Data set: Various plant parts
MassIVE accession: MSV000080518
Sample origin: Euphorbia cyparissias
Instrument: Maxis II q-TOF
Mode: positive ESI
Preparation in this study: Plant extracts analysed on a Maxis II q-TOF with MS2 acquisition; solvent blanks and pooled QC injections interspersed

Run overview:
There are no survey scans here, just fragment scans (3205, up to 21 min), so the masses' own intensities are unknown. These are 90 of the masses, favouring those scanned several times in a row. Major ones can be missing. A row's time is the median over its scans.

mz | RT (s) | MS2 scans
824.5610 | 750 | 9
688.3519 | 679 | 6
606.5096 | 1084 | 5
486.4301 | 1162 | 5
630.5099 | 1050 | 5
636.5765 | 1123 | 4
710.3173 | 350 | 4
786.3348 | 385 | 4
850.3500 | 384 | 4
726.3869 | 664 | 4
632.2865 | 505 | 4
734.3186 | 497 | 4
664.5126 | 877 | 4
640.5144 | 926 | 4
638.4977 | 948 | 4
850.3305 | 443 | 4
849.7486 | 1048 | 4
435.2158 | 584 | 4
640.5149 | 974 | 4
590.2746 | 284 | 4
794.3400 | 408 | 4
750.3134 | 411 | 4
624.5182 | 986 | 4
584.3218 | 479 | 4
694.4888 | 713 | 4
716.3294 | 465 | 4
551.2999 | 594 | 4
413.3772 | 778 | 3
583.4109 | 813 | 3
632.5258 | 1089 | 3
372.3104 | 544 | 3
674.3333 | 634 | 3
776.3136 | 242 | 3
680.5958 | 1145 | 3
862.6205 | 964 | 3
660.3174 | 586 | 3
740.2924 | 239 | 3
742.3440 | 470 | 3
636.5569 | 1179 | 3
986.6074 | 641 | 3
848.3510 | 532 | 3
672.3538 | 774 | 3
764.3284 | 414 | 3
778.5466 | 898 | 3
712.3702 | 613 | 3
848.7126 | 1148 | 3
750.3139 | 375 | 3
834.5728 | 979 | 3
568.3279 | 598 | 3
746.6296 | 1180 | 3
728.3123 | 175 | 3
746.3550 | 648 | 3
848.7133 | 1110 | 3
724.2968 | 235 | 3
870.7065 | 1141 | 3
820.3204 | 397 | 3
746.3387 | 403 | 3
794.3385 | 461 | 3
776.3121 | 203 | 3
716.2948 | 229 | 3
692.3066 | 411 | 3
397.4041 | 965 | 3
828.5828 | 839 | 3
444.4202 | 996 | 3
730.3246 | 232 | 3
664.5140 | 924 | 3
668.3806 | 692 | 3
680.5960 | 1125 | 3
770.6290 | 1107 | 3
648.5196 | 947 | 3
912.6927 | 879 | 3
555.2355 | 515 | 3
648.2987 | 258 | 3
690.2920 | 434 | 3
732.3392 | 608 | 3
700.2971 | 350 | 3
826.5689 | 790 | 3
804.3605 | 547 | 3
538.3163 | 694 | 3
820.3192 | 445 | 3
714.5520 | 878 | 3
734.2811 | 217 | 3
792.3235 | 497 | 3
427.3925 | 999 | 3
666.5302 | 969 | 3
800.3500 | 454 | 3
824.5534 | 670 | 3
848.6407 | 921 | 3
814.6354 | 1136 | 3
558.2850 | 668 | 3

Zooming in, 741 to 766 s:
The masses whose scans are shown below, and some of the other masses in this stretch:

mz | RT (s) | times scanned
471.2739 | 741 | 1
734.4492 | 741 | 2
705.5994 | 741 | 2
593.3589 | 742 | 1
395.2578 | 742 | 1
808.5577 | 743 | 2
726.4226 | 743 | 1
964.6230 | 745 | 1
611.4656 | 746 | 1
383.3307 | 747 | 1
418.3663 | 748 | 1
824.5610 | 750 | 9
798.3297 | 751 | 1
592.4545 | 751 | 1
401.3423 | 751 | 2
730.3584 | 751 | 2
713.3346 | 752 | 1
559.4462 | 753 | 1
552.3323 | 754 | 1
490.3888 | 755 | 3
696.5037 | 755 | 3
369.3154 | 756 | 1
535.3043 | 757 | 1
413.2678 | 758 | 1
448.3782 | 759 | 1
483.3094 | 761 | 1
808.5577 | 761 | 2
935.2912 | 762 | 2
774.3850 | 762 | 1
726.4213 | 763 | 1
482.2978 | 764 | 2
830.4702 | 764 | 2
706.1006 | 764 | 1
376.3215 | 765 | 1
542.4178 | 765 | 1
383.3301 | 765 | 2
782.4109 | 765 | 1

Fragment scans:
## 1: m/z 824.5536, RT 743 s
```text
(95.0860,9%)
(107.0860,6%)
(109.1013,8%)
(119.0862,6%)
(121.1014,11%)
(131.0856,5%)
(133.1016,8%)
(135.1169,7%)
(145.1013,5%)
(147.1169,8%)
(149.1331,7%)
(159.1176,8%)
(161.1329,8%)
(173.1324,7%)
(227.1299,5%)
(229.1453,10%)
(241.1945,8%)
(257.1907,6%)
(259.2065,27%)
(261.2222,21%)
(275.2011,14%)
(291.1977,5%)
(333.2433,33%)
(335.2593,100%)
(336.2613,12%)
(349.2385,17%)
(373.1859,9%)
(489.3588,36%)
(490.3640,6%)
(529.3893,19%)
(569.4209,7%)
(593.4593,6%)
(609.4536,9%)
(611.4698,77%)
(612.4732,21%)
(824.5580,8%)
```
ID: Fragments with one fitting formula: 173.1324 C13H17+, 161.1329 C12H17+, 159.1176 C12H15+, 149.1331 C11H17+, 147.1169 C11H15+, 135.1169 C10H15+, 133.1016 C10H13+, 121.1014 C9H13+, 119.0862 C9H11+, 109.1013 C8H13+, 107.0860 C8H11+, 95.0860 C7H11+.

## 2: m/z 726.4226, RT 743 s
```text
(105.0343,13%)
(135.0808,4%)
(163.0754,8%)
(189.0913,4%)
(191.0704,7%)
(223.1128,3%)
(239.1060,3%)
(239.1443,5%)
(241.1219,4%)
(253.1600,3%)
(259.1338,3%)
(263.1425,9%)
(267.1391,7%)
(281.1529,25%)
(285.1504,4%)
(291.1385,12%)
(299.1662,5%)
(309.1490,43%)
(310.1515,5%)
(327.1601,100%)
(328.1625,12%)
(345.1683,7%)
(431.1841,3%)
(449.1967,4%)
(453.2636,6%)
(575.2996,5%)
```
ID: Tentative formulas, best first: C41H60NO10+, score 0.13.

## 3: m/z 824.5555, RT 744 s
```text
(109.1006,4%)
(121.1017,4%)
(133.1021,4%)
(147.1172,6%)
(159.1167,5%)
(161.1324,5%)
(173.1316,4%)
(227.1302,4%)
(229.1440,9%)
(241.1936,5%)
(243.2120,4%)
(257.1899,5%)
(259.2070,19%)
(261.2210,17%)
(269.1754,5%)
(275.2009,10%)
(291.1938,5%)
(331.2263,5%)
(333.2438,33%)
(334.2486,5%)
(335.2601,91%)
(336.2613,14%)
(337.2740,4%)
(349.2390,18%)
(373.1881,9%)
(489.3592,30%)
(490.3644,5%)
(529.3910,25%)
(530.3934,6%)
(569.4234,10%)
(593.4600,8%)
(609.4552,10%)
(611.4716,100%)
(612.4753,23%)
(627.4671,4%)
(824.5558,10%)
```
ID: Fragments with one fitting formula: 161.1324 C12H17+, 159.1167 C12H15+, 147.1172 C11H15+.

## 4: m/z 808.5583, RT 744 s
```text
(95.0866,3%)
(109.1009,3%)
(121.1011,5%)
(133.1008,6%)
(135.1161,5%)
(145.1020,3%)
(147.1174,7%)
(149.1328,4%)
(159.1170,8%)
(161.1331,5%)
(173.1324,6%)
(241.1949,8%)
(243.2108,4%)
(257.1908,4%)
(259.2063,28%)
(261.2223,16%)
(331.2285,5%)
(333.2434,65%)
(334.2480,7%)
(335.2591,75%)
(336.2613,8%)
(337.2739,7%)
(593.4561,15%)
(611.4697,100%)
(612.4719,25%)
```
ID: Fragments with one fitting formula: 173.1324 C13H17+, 161.1331 C12H17+, 159.1170 C12H15+, 147.1174 C11H15+, 133.1008 C10H13+, 121.1011 C9H13+.

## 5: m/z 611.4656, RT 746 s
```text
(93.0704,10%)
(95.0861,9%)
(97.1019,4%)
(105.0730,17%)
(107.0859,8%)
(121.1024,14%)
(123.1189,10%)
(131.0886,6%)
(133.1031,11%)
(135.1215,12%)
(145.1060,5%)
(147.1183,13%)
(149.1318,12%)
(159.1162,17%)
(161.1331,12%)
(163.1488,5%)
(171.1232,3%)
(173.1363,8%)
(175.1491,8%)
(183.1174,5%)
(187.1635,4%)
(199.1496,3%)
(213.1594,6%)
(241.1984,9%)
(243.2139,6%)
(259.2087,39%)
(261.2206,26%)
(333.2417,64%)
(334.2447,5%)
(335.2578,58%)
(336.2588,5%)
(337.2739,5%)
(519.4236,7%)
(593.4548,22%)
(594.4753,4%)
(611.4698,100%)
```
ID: Ion formula C39H63O5+; adduct and structure open.
Peak formulas, by exact mass:
- 93.0704: C7H9+
- 95.0861: C7H11+
- 97.1019: C7H13+
- 107.0859: C8H11+
- 121.1024: C9H13+
- 149.1318: C11H17+
- 159.1162: C12H15+
- 161.1331: C12H17+
- 163.1488: C12H19+
- 175.1491: C13H19+
- 183.1174: C14H15+
- 199.1496: C15H19+
- 261.2206: C18H29O+
- 333.2417: C21H33O3+
- 335.2578: C21H35O3+
- 337.2739: C21H37O3+
- 519.4236: C36H55O2+
- 593.4548: C39H61O4+
- 611.4698: C39H63O5+ precursor

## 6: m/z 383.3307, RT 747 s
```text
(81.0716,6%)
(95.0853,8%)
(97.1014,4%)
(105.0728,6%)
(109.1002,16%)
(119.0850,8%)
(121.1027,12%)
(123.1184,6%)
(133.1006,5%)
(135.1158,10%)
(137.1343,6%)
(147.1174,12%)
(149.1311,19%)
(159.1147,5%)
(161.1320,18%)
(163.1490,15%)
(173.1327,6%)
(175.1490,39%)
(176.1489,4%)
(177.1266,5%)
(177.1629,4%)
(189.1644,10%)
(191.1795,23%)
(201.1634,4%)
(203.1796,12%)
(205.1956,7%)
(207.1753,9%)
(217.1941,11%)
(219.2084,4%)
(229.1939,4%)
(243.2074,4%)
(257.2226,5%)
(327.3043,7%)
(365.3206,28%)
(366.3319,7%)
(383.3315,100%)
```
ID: Ion formula C27H43O+; adduct and structure open.
Peak formulas, by exact mass:
- 95.0853: C7H11+
- 97.1014: C7H13+
- 109.1002: C8H13+
- 119.0850: C9H11+
- 133.1006: C10H13+
- 135.1158: C10H15+
- 147.1174: C11H15+
- 161.1320: C12H17+
- 163.1490: C12H19+
- 173.1327: C13H17+
- 175.1490: C13H19+
- 177.1266: C12H17O+
- 177.1629: C13H21+
- 189.1644: C14H21+
- 191.1795: C14H23+
- 201.1634: C15H21+
- 203.1796: C15H23+
- 205.1956: C15H25+
- 207.1753: C14H23O+
- 217.1941: C16H25+
- 229.1939: C17H25+
- 327.3043: C24H39+
- 365.3206: C27H41+
- 383.3315: C27H43O+ precursor

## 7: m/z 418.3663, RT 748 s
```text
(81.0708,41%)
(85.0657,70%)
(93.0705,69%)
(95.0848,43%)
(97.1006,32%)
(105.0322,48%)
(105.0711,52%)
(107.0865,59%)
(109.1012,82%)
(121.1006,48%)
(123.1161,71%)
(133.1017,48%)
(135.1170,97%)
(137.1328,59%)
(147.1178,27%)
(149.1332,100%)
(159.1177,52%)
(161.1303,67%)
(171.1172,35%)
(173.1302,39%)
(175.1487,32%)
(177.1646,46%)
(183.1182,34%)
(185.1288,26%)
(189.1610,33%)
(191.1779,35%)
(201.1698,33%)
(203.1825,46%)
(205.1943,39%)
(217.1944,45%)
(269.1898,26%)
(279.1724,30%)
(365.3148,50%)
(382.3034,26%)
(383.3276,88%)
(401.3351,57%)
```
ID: Ion C27H48NO2+, likely [M+NH4]+ of C27H44O2; structure open.
Peak formulas, by exact mass:
- 81.0708: C6H9+
- 85.0657: C5H9O+
- 93.0705: C7H9+
- 95.0848: C7H11+
- 97.1006: C7H13+
- 105.0322: C7H5O+
- 105.0711: C8H9+
- 107.0865: C8H11+
- 109.1012: C8H13+
- 121.1006: C9H13+
- 123.1161: C9H15+
- 133.1017: C10H13+
- 135.1170: C10H15+
- 137.1328: C10H17+
- 147.1178: C11H15+
- 149.1332: C11H17+
- 159.1177: C12H15+
- 171.1172: C13H15+
- 175.1487: C13H19+
- 177.1646: C13H21+
- 183.1182: C14H15+
- 205.1943: C15H25+
- 217.1944: C16H25+

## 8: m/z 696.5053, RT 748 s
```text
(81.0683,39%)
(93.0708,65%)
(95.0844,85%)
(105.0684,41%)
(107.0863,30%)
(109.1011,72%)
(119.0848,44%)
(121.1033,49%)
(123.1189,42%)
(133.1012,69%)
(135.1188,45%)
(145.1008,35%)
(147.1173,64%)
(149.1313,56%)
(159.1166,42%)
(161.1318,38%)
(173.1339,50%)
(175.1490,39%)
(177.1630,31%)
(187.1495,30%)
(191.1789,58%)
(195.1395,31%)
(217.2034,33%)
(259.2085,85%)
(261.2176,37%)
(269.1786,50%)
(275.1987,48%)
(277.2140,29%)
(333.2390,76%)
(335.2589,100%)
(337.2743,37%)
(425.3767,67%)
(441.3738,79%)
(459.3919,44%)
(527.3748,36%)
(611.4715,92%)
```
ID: Fragments with one fitting formula: 159.1166 C12H15+, 147.1173 C11H15+, 145.1008 C11H13+, 133.1012 C10H13+, 109.1011 C8H13+, 107.0863 C8H11+, 93.0708 C7H9+.

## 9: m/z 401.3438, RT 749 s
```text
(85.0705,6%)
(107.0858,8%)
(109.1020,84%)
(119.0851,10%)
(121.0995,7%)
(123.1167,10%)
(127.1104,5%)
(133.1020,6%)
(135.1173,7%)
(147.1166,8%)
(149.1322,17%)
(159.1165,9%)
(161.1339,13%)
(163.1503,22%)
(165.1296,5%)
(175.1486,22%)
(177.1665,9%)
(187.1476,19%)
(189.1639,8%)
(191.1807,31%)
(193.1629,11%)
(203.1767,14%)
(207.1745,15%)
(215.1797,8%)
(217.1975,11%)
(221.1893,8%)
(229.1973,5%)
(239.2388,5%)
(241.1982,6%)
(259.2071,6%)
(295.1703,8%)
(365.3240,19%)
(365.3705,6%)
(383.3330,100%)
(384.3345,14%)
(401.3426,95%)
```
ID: Comes out with scan 7, and together they fit one molecule, C27H44O2, as [M+NH4]+ there and [M+H]+ here. The ion is then C27H45O2+.
Chance of each structure for C27H44O2 [M+H]+:
- CC(=O)C1(C)CCC2C(C)(CCC3(C)C4CC(C)(C)CCC4(C)CCC23C)C1=O: 8%
- CCC1(C)CCCC2(C)C1CCC1(C)C3CC=C4C(C)OC(O)C4C3(C)CCC21 (in silico): 5%
- CC(=CO)C(=O)CCC(C)C1CCC2C3CCC4CCCCC4(C)C3CCC12C: 3%
- other: 84%
Peak formulas, by exact mass:
- 107.0858: C8H11+
- 109.1020: C8H13+
- 119.0851: C9H11+
- 123.1167: C9H15+
- 133.1020: C10H13+
- 135.1173: C10H15+
- 147.1166: C11H15+
- 149.1322: C11H17+
- 159.1165: C12H15+
- 175.1486: C13H19+
- 187.1476: C14H19+
- 189.1639: C14H21+
- 191.1807: C14H23+
- 207.1745: C14H23O+
- 215.1797: C16H23+
- 221.1893: C15H25O+
- 239.2388: C16H31O+
- 259.2071: C18H27O+
- 383.3330: C27H43O+
- 401.3426: C27H45O2+ precursor

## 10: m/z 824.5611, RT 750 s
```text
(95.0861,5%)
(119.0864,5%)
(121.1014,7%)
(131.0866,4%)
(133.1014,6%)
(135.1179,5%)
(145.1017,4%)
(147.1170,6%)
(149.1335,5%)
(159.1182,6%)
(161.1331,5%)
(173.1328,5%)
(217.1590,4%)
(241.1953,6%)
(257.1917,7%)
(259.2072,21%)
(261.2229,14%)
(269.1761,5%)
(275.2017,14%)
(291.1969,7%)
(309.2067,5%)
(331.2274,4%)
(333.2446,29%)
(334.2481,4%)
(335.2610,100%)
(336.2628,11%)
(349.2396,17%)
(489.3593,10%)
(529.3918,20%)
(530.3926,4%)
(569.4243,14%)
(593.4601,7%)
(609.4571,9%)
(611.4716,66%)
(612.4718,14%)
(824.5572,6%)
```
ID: Fragments with one fitting formula: 147.1170 C11H15+, 133.1014 C10H13+, 121.1014 C9H13+.

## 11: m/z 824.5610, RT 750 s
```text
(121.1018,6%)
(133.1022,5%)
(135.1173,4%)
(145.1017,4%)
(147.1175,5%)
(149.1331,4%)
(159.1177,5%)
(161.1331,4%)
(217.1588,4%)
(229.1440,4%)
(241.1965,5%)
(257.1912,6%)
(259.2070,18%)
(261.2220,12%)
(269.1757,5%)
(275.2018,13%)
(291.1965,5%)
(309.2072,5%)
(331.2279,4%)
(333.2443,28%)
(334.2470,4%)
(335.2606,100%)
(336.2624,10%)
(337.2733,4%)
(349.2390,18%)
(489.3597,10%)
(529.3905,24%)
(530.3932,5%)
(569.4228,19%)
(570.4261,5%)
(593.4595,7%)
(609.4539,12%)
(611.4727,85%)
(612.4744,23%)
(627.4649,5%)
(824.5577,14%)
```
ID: Fragments with one fitting formula: 147.1175 C11H15+, 133.1022 C10H13+, 121.1018 C9H13+.

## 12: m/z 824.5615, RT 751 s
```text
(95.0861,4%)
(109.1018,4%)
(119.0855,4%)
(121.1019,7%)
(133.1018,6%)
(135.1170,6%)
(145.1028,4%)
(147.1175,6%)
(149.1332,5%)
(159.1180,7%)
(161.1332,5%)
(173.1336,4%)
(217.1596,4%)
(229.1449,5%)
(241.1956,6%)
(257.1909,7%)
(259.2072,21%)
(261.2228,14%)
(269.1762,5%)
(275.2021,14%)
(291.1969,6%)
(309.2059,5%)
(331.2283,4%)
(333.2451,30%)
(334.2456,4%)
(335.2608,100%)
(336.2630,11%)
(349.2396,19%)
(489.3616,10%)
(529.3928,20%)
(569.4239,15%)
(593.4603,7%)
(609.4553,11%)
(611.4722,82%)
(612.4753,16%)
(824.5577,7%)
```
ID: Fragments with one fitting formula: 161.1332 C12H17+, 159.1180 C12H15+, 147.1175 C11H15+, 135.1170 C10H15+, 133.1018 C10H13+, 121.1019 C9H13+.

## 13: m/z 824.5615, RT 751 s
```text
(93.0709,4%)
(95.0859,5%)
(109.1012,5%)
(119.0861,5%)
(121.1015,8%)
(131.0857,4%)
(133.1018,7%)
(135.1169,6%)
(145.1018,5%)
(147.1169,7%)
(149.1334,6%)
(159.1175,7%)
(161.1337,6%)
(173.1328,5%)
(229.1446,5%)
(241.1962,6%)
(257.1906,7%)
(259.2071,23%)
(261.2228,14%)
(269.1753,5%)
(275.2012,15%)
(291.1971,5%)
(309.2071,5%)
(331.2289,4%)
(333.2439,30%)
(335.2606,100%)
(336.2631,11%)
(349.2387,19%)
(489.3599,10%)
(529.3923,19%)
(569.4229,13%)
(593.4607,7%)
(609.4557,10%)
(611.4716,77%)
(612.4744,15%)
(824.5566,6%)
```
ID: Fragments with one fitting formula: 173.1328 C13H17+, 161.1337 C12H17+, 159.1175 C12H15+, 149.1334 C11H17+, 147.1169 C11H15+, 145.1018 C11H13+, 135.1169 C10H15+, 133.1018 C10H13+, 121.1015 C9H13+, 109.1012 C8H13+.

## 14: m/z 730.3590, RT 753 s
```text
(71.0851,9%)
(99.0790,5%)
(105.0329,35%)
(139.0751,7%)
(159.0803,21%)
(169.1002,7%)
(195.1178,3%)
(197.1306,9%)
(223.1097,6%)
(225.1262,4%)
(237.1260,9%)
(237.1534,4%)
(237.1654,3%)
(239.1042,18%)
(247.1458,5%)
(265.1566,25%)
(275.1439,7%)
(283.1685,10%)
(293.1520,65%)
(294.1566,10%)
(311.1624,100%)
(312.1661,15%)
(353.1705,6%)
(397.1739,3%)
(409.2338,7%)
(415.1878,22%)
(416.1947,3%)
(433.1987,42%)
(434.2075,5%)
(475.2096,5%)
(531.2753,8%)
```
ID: Best ion formula, uncertain: C42H52NO10+.
Peak formulas, by exact mass:
- 71.0851: C5H11+
- 105.0329: C7H5O+
- 139.0751: C8H11O2+
- 159.0803: C11H11O+
- 169.1002: C13H13+
- 225.1262: C16H17O+
- 237.1260: C17H17O+
- 265.1566: C19H21O+
- 275.1439: C20H19O+
- 283.1685: C19H23O2+
- 293.1520: C20H21O2+
- 311.1624: C20H23O3+
- 415.1878: C27H27O4+
- 433.1987: C27H29O5+
- 475.2096: C29H31O6+
- 531.2753: C33H39O6+

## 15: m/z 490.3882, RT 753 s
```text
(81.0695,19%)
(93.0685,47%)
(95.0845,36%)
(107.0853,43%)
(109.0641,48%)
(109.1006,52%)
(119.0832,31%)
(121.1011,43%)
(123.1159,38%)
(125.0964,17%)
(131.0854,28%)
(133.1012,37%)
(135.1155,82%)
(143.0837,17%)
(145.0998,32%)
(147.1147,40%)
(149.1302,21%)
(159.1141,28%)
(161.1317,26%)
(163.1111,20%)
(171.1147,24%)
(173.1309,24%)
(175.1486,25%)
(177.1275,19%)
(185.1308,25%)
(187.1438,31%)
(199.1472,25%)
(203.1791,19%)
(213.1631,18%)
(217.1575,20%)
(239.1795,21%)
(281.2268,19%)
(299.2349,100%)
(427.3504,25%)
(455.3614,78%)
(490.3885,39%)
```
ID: Ion C30H52NO4+, likely [M+NH4]+ of C30H48O4; structure open.
Peak formulas, by exact mass:
- 81.0695: C6H9+
- 95.0845: C7H11+
- 107.0853: C8H11+
- 109.0641: C7H9O+
- 109.1006: C8H13+
- 121.1011: C9H13+
- 123.1159: C9H15+
- 125.0964: C8H13O+
- 131.0854: C10H11+
- 133.1012: C10H13+
- 161.1317: C12H17+
- 163.1111: C11H15O+
- 175.1486: C13H19+
- 177.1275: C12H17O+
- 199.1472: C15H19+
- 203.1791: C15H23+
- 213.1631: C16H21+
- 217.1575: C15H21O+
- 239.1795: C18H23+
- 299.2349: C21H31O+
- 490.3885: C30H52NO4+ precursor

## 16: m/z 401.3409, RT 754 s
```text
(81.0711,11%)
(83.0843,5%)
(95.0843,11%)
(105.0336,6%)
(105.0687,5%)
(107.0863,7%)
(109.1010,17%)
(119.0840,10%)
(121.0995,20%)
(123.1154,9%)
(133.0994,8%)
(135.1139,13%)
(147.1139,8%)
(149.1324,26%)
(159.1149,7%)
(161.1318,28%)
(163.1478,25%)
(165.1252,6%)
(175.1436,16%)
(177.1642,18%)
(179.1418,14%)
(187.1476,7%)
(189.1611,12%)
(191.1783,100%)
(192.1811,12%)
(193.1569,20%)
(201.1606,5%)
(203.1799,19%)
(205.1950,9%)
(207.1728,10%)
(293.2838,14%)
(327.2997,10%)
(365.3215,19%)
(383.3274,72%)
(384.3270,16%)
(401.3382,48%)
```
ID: Comes out with scan 7, and the two masses fit one molecule, C27H44O2, as [M+NH4]+ there and [M+H]+ here. So this ion is probably C27H45O2+.
Chance of each structure for C27H44O2 [M+H]+:
- CC1(C)C(O)CCC2(C)C1CCC1(C)C2CCC2C1(C)CCC1(C)CCC3OC321: 10%
- CC12CCC(=O)C1C1CCC3C4(C)CCC(O)C(C)(C)C4CCC3(C)C1(C)CC2: 9%
- other: 81%
Peak formulas, by exact mass:
- 81.0711: C6H9+
- 83.0843: C6H11+
- 95.0843: C7H11+
- 105.0336: C7H5O+
- 105.0687: C8H9+
- 107.0863: C8H11+
- 109.1010: C8H13+
- 149.1324: C11H17+
- 161.1318: C12H17+
- 163.1478: C12H19+
- 177.1642: C13H21+
- 179.1418: C12H19O+
- 187.1476: C14H19+
- 191.1783: C14H23+
- 203.1799: C15H23+
- 205.1950: C15H25+
- 207.1728: C14H23O+
- 293.2838: C20H37O+
- 365.3215: C27H41+
- 401.3382: C27H45O2+ precursor

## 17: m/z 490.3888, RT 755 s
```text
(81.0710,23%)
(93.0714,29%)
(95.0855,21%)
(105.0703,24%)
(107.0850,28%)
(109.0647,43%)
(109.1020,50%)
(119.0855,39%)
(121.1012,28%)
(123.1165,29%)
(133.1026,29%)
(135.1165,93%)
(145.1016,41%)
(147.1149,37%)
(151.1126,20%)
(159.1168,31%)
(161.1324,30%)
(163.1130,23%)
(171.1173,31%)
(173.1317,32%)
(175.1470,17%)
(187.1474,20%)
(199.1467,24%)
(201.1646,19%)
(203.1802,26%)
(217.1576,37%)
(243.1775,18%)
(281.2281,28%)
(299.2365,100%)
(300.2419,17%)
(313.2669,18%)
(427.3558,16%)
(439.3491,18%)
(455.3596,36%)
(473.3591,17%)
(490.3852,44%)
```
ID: Ion C30H52NO4+, likely [M+NH4]+ of C30H48O4; structure open.
Peak formulas, by exact mass:
- 81.0710: C6H9+
- 95.0855: C7H11+
- 105.0703: C8H9+
- 107.0850: C8H11+
- 109.0647: C7H9O+
- 109.1020: C8H13+
- 119.0855: C9H11+
- 121.1012: C9H13+
- 123.1165: C9H15+
- 135.1165: C10H15+
- 145.1016: C11H13+
- 151.1126: C10H15O+
- 159.1168: C12H15+
- 161.1324: C12H17+
- 163.1130: C11H15O+
- 171.1173: C13H15+
- 173.1317: C13H17+
- 175.1470: C13H19+
- 187.1474: C14H19+
- 199.1467: C15H19+
- 201.1646: C15H21+
- 203.1802: C15H23+
- 217.1576: C15H21O+
- 299.2365: C21H31O+
- 427.3558: C29H47O2+
- 473.3591: C30H49O4+
- 490.3852: C30H52NO4+ precursor

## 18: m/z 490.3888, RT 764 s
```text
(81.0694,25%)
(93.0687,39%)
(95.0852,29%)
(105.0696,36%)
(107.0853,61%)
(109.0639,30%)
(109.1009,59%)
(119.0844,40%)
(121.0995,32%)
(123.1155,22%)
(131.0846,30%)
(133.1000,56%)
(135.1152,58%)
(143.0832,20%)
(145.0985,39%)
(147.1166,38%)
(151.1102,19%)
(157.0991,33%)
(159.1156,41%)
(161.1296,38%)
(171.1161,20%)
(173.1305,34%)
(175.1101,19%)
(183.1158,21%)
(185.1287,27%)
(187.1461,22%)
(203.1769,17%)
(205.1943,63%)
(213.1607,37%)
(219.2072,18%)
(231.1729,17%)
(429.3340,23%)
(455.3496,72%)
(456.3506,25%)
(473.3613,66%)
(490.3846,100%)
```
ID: Ion formula C30H52NO4+; adduct and structure open.
Peak formulas, by exact mass:
- 81.0694: C6H9+
- 93.0687: C7H9+
- 95.0852: C7H11+
- 105.0696: C8H9+
- 107.0853: C8H11+
- 109.0639: C7H9O+
- 109.1009: C8H13+
- 119.0844: C9H11+
- 131.0846: C10H11+
- 133.1000: C10H13+
- 147.1166: C11H15+
- 159.1156: C12H15+
- 171.1161: C13H15+
- 183.1158: C14H15+
- 205.1943: C15H25+
- 231.1729: C16H23O+
- 429.3340: C28H45O3+
- 455.3496: C30H47O3+
- 473.3613: C30H49O4+
- 490.3846: C30H52NO4+ precursor

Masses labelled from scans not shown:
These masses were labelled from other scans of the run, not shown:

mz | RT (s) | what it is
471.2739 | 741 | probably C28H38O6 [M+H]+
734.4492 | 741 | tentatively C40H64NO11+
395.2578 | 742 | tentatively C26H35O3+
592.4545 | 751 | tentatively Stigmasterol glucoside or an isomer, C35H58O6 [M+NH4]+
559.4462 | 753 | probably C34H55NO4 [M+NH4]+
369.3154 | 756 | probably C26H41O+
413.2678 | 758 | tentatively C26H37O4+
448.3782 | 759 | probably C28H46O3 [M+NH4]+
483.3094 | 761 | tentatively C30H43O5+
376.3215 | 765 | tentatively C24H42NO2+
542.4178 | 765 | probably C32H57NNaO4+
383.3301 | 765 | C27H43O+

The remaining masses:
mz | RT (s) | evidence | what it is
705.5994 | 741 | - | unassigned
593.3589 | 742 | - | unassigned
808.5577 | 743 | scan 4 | unassigned
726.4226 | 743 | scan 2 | unassigned
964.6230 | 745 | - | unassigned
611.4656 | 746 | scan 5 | C39H63O5+
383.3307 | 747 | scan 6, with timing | probably [M+H-H2O]+ of the molecule that gives 401.3423 (C27H44O2)
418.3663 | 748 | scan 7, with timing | probably [M+NH4]+ of the molecule that gives 401.3423 (C27H44O2)
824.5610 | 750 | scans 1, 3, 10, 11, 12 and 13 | unassigned
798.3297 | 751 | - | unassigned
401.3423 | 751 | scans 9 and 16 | probably C27H44O2 [M+H]+
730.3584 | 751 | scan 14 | tentatively C42H52NO10+
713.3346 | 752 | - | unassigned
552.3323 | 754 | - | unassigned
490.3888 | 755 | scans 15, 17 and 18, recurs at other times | probably C30H48O4 [M+NH4]+ (perhaps background, or a peak's tail)
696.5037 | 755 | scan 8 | unassigned
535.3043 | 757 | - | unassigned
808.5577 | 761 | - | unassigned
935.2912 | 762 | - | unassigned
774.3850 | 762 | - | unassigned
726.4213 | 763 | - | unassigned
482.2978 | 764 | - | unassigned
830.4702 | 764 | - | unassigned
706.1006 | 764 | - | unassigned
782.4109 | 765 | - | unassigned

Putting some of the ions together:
- At 751 s, 3 masses probably come from one molecule, C27H44O2: 401.3423 [M+H]+, 418.3663 [M+NH4]+ and 383.3307 [M+H-H2O]+.